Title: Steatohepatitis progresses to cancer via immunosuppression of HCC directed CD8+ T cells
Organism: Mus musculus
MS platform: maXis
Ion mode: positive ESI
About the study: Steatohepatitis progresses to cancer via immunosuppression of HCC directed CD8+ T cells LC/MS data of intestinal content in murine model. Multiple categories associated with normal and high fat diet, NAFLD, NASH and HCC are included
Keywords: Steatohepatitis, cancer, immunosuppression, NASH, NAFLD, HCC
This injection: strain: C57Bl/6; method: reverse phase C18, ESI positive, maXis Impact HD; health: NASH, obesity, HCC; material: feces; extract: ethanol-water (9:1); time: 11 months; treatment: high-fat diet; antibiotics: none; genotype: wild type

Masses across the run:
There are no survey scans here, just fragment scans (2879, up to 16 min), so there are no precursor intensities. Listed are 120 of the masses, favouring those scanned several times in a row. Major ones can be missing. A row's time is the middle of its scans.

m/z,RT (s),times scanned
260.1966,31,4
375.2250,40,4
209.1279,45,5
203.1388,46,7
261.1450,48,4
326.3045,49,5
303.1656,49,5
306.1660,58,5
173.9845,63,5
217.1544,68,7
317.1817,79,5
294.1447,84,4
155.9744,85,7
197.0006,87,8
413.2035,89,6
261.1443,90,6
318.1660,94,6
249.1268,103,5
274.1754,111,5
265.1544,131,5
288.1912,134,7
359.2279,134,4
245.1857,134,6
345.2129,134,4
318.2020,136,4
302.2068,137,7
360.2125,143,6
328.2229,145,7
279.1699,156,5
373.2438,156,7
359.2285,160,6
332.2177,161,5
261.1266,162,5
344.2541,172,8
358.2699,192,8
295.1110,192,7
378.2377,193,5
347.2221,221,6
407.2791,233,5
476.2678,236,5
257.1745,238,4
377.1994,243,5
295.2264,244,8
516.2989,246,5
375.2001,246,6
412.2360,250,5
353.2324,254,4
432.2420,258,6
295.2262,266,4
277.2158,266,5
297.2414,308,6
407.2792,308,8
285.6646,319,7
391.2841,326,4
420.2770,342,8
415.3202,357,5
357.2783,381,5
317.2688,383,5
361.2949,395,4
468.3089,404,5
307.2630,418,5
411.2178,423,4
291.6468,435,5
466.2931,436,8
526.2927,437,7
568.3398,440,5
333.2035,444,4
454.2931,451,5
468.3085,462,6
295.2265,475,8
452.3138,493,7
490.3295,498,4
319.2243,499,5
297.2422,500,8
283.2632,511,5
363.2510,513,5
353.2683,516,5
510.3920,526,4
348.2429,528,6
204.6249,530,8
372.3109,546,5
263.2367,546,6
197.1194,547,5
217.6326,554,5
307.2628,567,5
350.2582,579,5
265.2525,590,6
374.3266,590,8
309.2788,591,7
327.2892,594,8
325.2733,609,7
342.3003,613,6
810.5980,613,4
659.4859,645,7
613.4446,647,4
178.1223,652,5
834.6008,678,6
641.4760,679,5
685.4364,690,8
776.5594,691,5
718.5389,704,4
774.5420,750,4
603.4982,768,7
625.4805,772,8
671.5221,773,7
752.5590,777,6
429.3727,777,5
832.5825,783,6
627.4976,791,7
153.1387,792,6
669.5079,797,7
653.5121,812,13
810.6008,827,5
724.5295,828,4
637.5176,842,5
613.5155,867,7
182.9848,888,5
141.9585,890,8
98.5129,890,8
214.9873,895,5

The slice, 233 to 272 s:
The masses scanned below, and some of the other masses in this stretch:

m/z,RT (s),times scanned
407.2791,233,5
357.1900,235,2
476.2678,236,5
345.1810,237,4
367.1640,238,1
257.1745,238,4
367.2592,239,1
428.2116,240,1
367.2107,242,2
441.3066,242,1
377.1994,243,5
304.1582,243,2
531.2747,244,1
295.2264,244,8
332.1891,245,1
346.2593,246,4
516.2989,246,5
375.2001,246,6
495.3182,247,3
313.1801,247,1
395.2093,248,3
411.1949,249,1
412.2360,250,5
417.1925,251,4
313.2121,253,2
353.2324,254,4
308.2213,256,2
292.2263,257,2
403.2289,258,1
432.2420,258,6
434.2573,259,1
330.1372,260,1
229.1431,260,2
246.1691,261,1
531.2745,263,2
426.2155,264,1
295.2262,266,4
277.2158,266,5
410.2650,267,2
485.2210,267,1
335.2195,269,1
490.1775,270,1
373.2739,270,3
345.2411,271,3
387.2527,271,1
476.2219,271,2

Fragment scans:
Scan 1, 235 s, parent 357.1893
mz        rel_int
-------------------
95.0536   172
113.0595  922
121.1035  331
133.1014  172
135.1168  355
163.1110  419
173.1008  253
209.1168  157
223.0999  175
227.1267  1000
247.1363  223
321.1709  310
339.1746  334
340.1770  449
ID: Small ions: 135.1168 C10H15+, 133.1014 C10H13+.

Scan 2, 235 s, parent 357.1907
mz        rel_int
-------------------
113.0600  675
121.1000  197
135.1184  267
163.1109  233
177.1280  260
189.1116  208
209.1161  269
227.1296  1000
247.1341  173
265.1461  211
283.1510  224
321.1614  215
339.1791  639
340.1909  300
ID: Tentative composition C18H29O7+.

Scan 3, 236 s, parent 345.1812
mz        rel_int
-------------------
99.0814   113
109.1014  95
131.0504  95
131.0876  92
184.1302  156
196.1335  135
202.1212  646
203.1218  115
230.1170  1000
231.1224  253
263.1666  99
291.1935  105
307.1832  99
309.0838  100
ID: Likely formula C19H24N2O4 ([M+H]+, ion C19H25N2O4+). Estimated probability 0.83.
Peaks:
  99.0814 C6H11O+
  109.1014 C8H13+
  196.1335 C11H18NO2+
  230.1170 C14H16NO2+

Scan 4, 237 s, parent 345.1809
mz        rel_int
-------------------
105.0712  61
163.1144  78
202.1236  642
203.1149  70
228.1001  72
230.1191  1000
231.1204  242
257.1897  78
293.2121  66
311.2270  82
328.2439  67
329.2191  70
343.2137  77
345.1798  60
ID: Likely formula C19H24N2O4 ([M+H]+, ion C19H25N2O4+).

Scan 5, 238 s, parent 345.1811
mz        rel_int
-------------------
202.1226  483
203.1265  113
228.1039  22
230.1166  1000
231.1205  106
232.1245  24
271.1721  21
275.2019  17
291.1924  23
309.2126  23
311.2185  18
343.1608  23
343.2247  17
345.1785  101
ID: Ion formula C19H25N2O4+; adduct and structure open. This scan alone may not settle the call.

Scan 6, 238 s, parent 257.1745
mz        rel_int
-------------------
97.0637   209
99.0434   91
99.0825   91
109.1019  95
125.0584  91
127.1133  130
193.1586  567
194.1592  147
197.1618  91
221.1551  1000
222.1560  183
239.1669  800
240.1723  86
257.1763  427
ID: Tentative composition C14H25O4+. This scan alone may not settle the call.

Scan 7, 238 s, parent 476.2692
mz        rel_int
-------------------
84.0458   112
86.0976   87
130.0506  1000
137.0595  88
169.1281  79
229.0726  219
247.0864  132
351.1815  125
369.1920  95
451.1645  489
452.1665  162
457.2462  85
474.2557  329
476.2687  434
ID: Small ions: 130.0506 C5H8NO3+.

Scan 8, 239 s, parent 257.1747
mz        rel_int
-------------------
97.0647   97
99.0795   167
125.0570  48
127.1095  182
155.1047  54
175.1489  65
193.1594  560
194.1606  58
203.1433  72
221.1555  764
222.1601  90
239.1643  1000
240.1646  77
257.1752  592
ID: Tentative composition C14H25O4+. This scan alone may not settle the call. Estimated probability 0.88.
Peaks:
  97.0647 C6H9O+
  175.1489 C13H19+
  193.1594 C13H21O+ (loss of CH2O2 + H2O)
  203.1433 C14H19O+ (loss of 3 H2O)
  239.1643 C14H23O3+ (loss of H2O)
  257.1752 precursor

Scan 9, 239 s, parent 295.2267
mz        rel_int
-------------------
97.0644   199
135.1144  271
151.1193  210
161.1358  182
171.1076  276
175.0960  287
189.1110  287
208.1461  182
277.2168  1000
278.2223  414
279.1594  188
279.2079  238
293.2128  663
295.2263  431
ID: Ion formula C18H31O3+; adduct and structure open. Some main peaks are unassigned, so the spectrum may be mixed.

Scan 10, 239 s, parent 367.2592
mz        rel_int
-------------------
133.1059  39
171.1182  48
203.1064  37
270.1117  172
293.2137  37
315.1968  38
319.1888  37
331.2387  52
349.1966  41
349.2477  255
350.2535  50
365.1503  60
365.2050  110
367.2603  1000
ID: Likely formula C20H34N2O4 ([M+H]+, ion C20H35N2O4+).

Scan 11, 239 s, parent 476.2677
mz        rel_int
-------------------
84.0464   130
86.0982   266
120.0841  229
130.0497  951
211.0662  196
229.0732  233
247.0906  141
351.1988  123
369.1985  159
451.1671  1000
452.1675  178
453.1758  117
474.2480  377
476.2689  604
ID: Small ions: 130.0497 C5H8NO3+.

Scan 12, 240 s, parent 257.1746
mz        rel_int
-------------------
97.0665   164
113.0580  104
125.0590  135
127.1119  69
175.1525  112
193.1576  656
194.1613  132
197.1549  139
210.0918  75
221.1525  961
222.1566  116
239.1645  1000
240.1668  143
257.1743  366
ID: Tentative composition C14H25O4+. This scan alone may not settle the call.

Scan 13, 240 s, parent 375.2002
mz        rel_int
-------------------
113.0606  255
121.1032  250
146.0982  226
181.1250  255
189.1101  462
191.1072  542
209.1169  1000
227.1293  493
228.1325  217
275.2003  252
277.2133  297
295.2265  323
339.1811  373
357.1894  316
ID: Tentative composition C18H31O8+.

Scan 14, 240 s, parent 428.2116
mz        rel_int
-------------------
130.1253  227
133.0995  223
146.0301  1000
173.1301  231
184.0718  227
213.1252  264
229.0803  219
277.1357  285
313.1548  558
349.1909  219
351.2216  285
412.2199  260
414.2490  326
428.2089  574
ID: No annotation.

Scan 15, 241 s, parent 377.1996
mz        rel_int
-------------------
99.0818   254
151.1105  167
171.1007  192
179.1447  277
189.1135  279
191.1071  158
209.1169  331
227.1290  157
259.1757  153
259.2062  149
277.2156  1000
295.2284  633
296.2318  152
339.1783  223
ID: No annotation.

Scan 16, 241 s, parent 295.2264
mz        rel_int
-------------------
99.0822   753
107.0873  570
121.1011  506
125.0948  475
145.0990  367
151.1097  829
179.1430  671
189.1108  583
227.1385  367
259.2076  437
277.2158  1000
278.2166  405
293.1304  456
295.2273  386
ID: Ion formula C18H31O3+; adduct and structure open. Some main peaks are unassigned, so the spectrum may be mixed.

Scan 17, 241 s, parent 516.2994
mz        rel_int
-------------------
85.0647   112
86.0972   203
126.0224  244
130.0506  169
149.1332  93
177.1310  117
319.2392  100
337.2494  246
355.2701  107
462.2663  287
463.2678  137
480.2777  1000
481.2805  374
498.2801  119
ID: Likely formula C26H45NO7S ([M+H]+, ion C26H46NO7S+). Estimated probability 0.71. Likely class: Steroids and steroid derivatives.
Chance of each structure for C26H45NO7S [M+H]+:
  14% taurohyocholic acid, CC(CCC(=O)NCCS(=O)(=O)O)C1CCC2C3C(O)C(O)C4CC(O)CCC4(C)C3CCC12C
  8% CC(CCC(=O)NCCS(=O)(=O)O)C1CCC2C3(O)CCC4CC(O)CCC4(C)C3CC(O)C12C
  4% CC(CCC(=O)NCCS(=O)(=O)O)C1CCC2C3C(O)CC4CC(O)CCC4(C)C3(O)CCC12C
  74% something else
Peaks:
  85.0647 C5H9O+
  86.0972 C5H12N+
  126.0224 C2H8NO3S+
  130.0506 C5H8NO3+
  149.1332 C11H17+
  177.1310 C9H21OS+
  462.2663 C26H40NO4S+ (loss of 3 H2O)
  480.2777 C26H42NO5S+ (loss of 2 H2O)

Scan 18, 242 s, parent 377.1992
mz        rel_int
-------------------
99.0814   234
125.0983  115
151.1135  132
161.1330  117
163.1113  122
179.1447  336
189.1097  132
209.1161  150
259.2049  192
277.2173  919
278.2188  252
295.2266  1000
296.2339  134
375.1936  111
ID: Small ions: 161.1330 C12H17+.

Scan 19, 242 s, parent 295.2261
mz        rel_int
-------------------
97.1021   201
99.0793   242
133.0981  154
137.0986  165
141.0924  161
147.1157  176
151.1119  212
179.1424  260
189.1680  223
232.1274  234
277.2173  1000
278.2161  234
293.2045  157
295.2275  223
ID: Small ions: 151.1119 C10H15O+.

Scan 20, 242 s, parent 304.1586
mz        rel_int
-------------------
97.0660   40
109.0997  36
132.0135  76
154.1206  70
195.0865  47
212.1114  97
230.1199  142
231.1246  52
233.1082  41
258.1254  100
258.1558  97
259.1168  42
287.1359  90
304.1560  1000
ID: Unassigned.

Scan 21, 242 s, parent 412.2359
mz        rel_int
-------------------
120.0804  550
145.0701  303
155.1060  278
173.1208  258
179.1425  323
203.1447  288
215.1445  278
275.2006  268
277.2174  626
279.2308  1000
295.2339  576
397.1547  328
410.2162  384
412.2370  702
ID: Small ions: 120.0804 C8H10N+. Commonly read as 120.0804 (phenylalanine immonium), though other structures fit.

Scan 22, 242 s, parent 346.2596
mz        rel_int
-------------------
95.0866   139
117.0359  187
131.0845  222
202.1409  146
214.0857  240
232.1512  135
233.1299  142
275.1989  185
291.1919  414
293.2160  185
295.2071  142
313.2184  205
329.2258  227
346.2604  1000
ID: Tentative composition C18H36NO5+. This scan alone may not settle the call. Some main peaks are unassigned, so the spectrum may be mixed.

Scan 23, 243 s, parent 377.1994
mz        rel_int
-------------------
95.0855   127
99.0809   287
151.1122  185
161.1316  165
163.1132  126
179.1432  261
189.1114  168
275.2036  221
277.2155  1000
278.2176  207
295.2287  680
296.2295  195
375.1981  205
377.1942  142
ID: Small ions: 151.1122 C10H15O+, 99.0809 C6H11O+, 95.0855 C7H11+.

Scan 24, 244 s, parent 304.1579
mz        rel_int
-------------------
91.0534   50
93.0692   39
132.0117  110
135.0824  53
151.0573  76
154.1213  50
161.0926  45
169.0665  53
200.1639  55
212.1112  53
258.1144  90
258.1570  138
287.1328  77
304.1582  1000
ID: Losses from the precursor: NH3 to 287.1328. Small ions: 161.0926 C6H13N2O3+, 93.0692 C7H9+.

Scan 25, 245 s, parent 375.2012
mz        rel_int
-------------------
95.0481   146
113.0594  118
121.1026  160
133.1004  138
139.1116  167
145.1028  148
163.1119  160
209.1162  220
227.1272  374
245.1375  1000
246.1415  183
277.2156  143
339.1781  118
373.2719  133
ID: Likely formula C18H30O8 ([M+H]+, ion C18H31O8+). Estimated probability 0.92.
Peaks:
  113.0594 C6H9O2+
  133.1004 C10H13+
  139.1116 C9H15O+
  163.1119 C11H15O+
  227.1272 C12H19O4+
  245.1375 C12H21O5+

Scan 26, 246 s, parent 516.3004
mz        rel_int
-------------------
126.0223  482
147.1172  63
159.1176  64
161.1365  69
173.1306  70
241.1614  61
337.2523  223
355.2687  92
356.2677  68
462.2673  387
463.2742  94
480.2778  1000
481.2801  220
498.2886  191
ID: [M+H]+ of C26H45NO7S. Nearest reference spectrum taurohyocholic acid, CC(CCC(=O)NCCS(=O)(=O)O)C1CCC2C3C(O)C(O)C4CC(O)CCC4(C)C3CCC12C; the fit is partial, so an isomer is as likely. Compound class: Steroids and steroid derivatives.
Peaks:
  126.0223 C2H8NO3S+
  337.2523 C24H33O+
  355.2687 C21H39O2S+
  462.2673 C26H40NO4S+ (loss of 3 H2O)
  463.2742 C23H43O7S+ (loss of C3H3N)
  480.2778 C26H42NO5S+ (loss of 2 H2O)
  498.2886 C26H44NO6S+ (loss of H2O)

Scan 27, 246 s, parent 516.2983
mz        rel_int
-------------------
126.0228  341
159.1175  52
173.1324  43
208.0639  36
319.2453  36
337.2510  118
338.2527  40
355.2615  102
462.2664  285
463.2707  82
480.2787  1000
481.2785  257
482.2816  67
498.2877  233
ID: C26H45NO7S, [M+H]+: taurohyocholic acid or an isomer (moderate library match). CC(CCC(=O)NCCS(=O)(=O)O)C1CCC2C3C(O)C(O)C4CC(O)CCC4(C)C3CCC12C.
Peaks:
  126.0228 C2H8NO3S+
  319.2453 C21H35S+
  462.2664 C26H40NO4S+ (loss of 3 H2O)
  480.2787 C26H42NO5S+ (loss of 2 H2O)
  498.2877 C26H44NO6S+ (loss of H2O)

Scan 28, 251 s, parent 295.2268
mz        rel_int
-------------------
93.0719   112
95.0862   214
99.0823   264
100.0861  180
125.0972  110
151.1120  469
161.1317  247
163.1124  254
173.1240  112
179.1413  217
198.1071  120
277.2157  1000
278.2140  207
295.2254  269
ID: Ion formula C18H31O3+; adduct and structure open. Estimated probability 1.00.
Peaks:
  95.0862 C7H11+
  125.0972 C8H13O+
  151.1120 C10H15O+
  163.1124 C11H15O+
  277.2157 C18H29O2+ (loss of H2O)
  295.2254 precursor

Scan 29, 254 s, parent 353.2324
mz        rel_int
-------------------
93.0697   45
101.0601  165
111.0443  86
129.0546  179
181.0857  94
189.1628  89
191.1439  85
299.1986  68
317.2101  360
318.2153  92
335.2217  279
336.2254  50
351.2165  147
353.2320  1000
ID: Ion formula C20H33O5+; adduct and structure open. Estimated probability 1.00.
Peaks:
  93.0697 C7H9+
  101.0601 C5H9O2+
  111.0443 C6H7O2+
  129.0546 C6H9O3+
  181.0857 C10H13O3+
  191.1439 C13H19O+
  317.2101 C20H29O3+ (loss of 2 H2O)
  335.2217 C20H31O4+ (loss of H2O)
  353.2320 precursor

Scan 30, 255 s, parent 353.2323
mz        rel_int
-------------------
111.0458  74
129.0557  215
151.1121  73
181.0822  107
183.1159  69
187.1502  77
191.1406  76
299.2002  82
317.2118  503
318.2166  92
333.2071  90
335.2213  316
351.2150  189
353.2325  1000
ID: Ion formula C20H33O5+; adduct and structure open. Estimated probability 1.00. Likely class: Prenol lipids.
Chance of each structure for C20H32O5 [M+H]+:
  21% Prostaglandin H2, CCCCCC(O)C=CC1C2CC(OO2)C1CC=CCCCC(=O)O
  79% something else
Peaks:
  129.0557 C6H9O3+
  151.1121 C10H15O+
  299.2002 C20H27O2+ (loss of 3 H2O)
  317.2118 C20H29O3+ (loss of 2 H2O)
  335.2213 C20H31O4+ (loss of H2O)
  353.2325 precursor

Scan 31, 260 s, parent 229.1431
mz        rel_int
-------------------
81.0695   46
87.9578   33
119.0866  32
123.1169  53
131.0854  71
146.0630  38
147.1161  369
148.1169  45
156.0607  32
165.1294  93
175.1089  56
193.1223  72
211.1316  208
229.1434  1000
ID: Ion formula C12H21O4+; adduct and structure open. Estimated probability 0.97.
Peaks:
  81.0695 C6H9+
  119.0866 C9H11+
  123.1169 C9H15+
  131.0854 C10H11+
  147.1161 C11H15+
  193.1223 C12H17O2+ (loss of 2 H2O)
  229.1434 precursor

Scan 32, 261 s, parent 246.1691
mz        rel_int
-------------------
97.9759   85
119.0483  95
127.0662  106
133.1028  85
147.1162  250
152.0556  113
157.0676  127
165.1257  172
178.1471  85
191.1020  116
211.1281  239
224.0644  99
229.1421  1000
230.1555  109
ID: Tentative composition C12H24NO4+.

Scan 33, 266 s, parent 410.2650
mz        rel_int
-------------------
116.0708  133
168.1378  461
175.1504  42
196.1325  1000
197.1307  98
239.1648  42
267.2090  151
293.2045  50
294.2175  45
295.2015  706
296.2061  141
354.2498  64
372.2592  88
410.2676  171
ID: Likely formula C21H35N3O5 ([M+H]+, ion C21H36N3O5+). Estimated probability 0.95.
Peaks:
  116.0708 C5H10NO2+
  168.1378 C10H18NO+
  196.1325 C11H18NO2+
  239.1648 C14H23O3+
  294.2175 C16H28N3O2+
  295.2015 C16H27N2O3+
  410.2676 precursor

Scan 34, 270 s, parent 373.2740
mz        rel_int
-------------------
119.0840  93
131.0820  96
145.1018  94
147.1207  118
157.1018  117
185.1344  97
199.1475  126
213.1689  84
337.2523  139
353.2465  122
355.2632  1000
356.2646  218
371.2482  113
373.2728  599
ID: Ion formula C24H37O3+; adduct and structure open. Estimated probability 1.00.
Peaks:
  145.1018 C11H13+
  157.1018 C12H13+
  199.1475 C15H19+
  337.2523 C24H33O+ (loss of 2 H2O)
  355.2632 C24H35O2+ (loss of H2O)
  373.2728 precursor

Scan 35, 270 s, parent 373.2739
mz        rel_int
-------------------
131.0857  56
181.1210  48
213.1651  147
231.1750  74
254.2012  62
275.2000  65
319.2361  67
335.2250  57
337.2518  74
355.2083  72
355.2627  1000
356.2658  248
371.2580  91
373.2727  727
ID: Ion formula C24H37O3+; adduct and structure open. Estimated probability 1.00. Likely class: Steroids and steroid derivatives.
Peaks:
  131.0857 C10H11+
  213.1651 C16H21+
  231.1750 C16H23O+
  275.2000 C18H27O2+ (loss of C6H10O)
  337.2518 C24H33O+ (loss of 2 H2O)
  355.2627 C24H35O2+ (loss of H2O)
  373.2727 precursor

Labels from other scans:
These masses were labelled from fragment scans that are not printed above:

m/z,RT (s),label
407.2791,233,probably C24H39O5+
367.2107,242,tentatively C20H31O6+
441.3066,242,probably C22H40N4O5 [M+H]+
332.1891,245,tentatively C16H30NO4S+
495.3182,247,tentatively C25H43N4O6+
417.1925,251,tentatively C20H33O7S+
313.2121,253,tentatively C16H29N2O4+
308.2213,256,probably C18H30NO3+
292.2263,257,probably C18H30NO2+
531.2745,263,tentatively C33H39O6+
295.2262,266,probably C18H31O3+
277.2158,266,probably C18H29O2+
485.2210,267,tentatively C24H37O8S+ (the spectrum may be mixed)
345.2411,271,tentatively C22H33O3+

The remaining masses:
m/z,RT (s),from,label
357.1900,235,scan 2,tentatively C18H29O7+
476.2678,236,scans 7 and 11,unknown
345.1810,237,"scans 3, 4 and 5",probably C19H24N2O4 [M+H]+
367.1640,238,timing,probably [M+Na]+ of the molecule that gives 345.1810 (C19H24N2O4)
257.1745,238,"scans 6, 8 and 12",tentatively C14H25O4+
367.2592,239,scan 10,probably C20H34N2O4 [M+H]+
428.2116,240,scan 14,unknown
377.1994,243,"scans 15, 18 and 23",unknown
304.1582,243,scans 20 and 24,unknown
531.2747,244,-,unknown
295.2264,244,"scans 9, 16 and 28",probably C18H31O3+ (the spectrum may be mixed)
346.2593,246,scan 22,tentatively C18H36NO5+ (the spectrum may be mixed)
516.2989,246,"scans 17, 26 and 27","tentatively taurohyocholic acid or an isomer, C26H45NO7S [M+H]+"
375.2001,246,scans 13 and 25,probably C18H30O8 [M+H]+
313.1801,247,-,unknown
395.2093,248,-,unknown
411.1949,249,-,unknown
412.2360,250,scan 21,unknown
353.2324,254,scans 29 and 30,C20H33O5+
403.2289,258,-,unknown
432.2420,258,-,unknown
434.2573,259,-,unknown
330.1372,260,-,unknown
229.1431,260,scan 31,C12H21O4+
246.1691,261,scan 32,tentatively C12H24NO4+
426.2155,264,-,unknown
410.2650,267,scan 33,probably C21H35N3O5 [M+H]+
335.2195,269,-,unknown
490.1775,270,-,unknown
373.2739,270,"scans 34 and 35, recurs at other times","C24H37O3+ (perhaps background, or a peak's tail)"
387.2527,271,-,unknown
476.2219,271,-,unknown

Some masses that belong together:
- At 237 s, 2 masses probably come from one molecule, C19H24N2O4: 345.1810 [M+H]+ and 367.1640 [M+Na]+.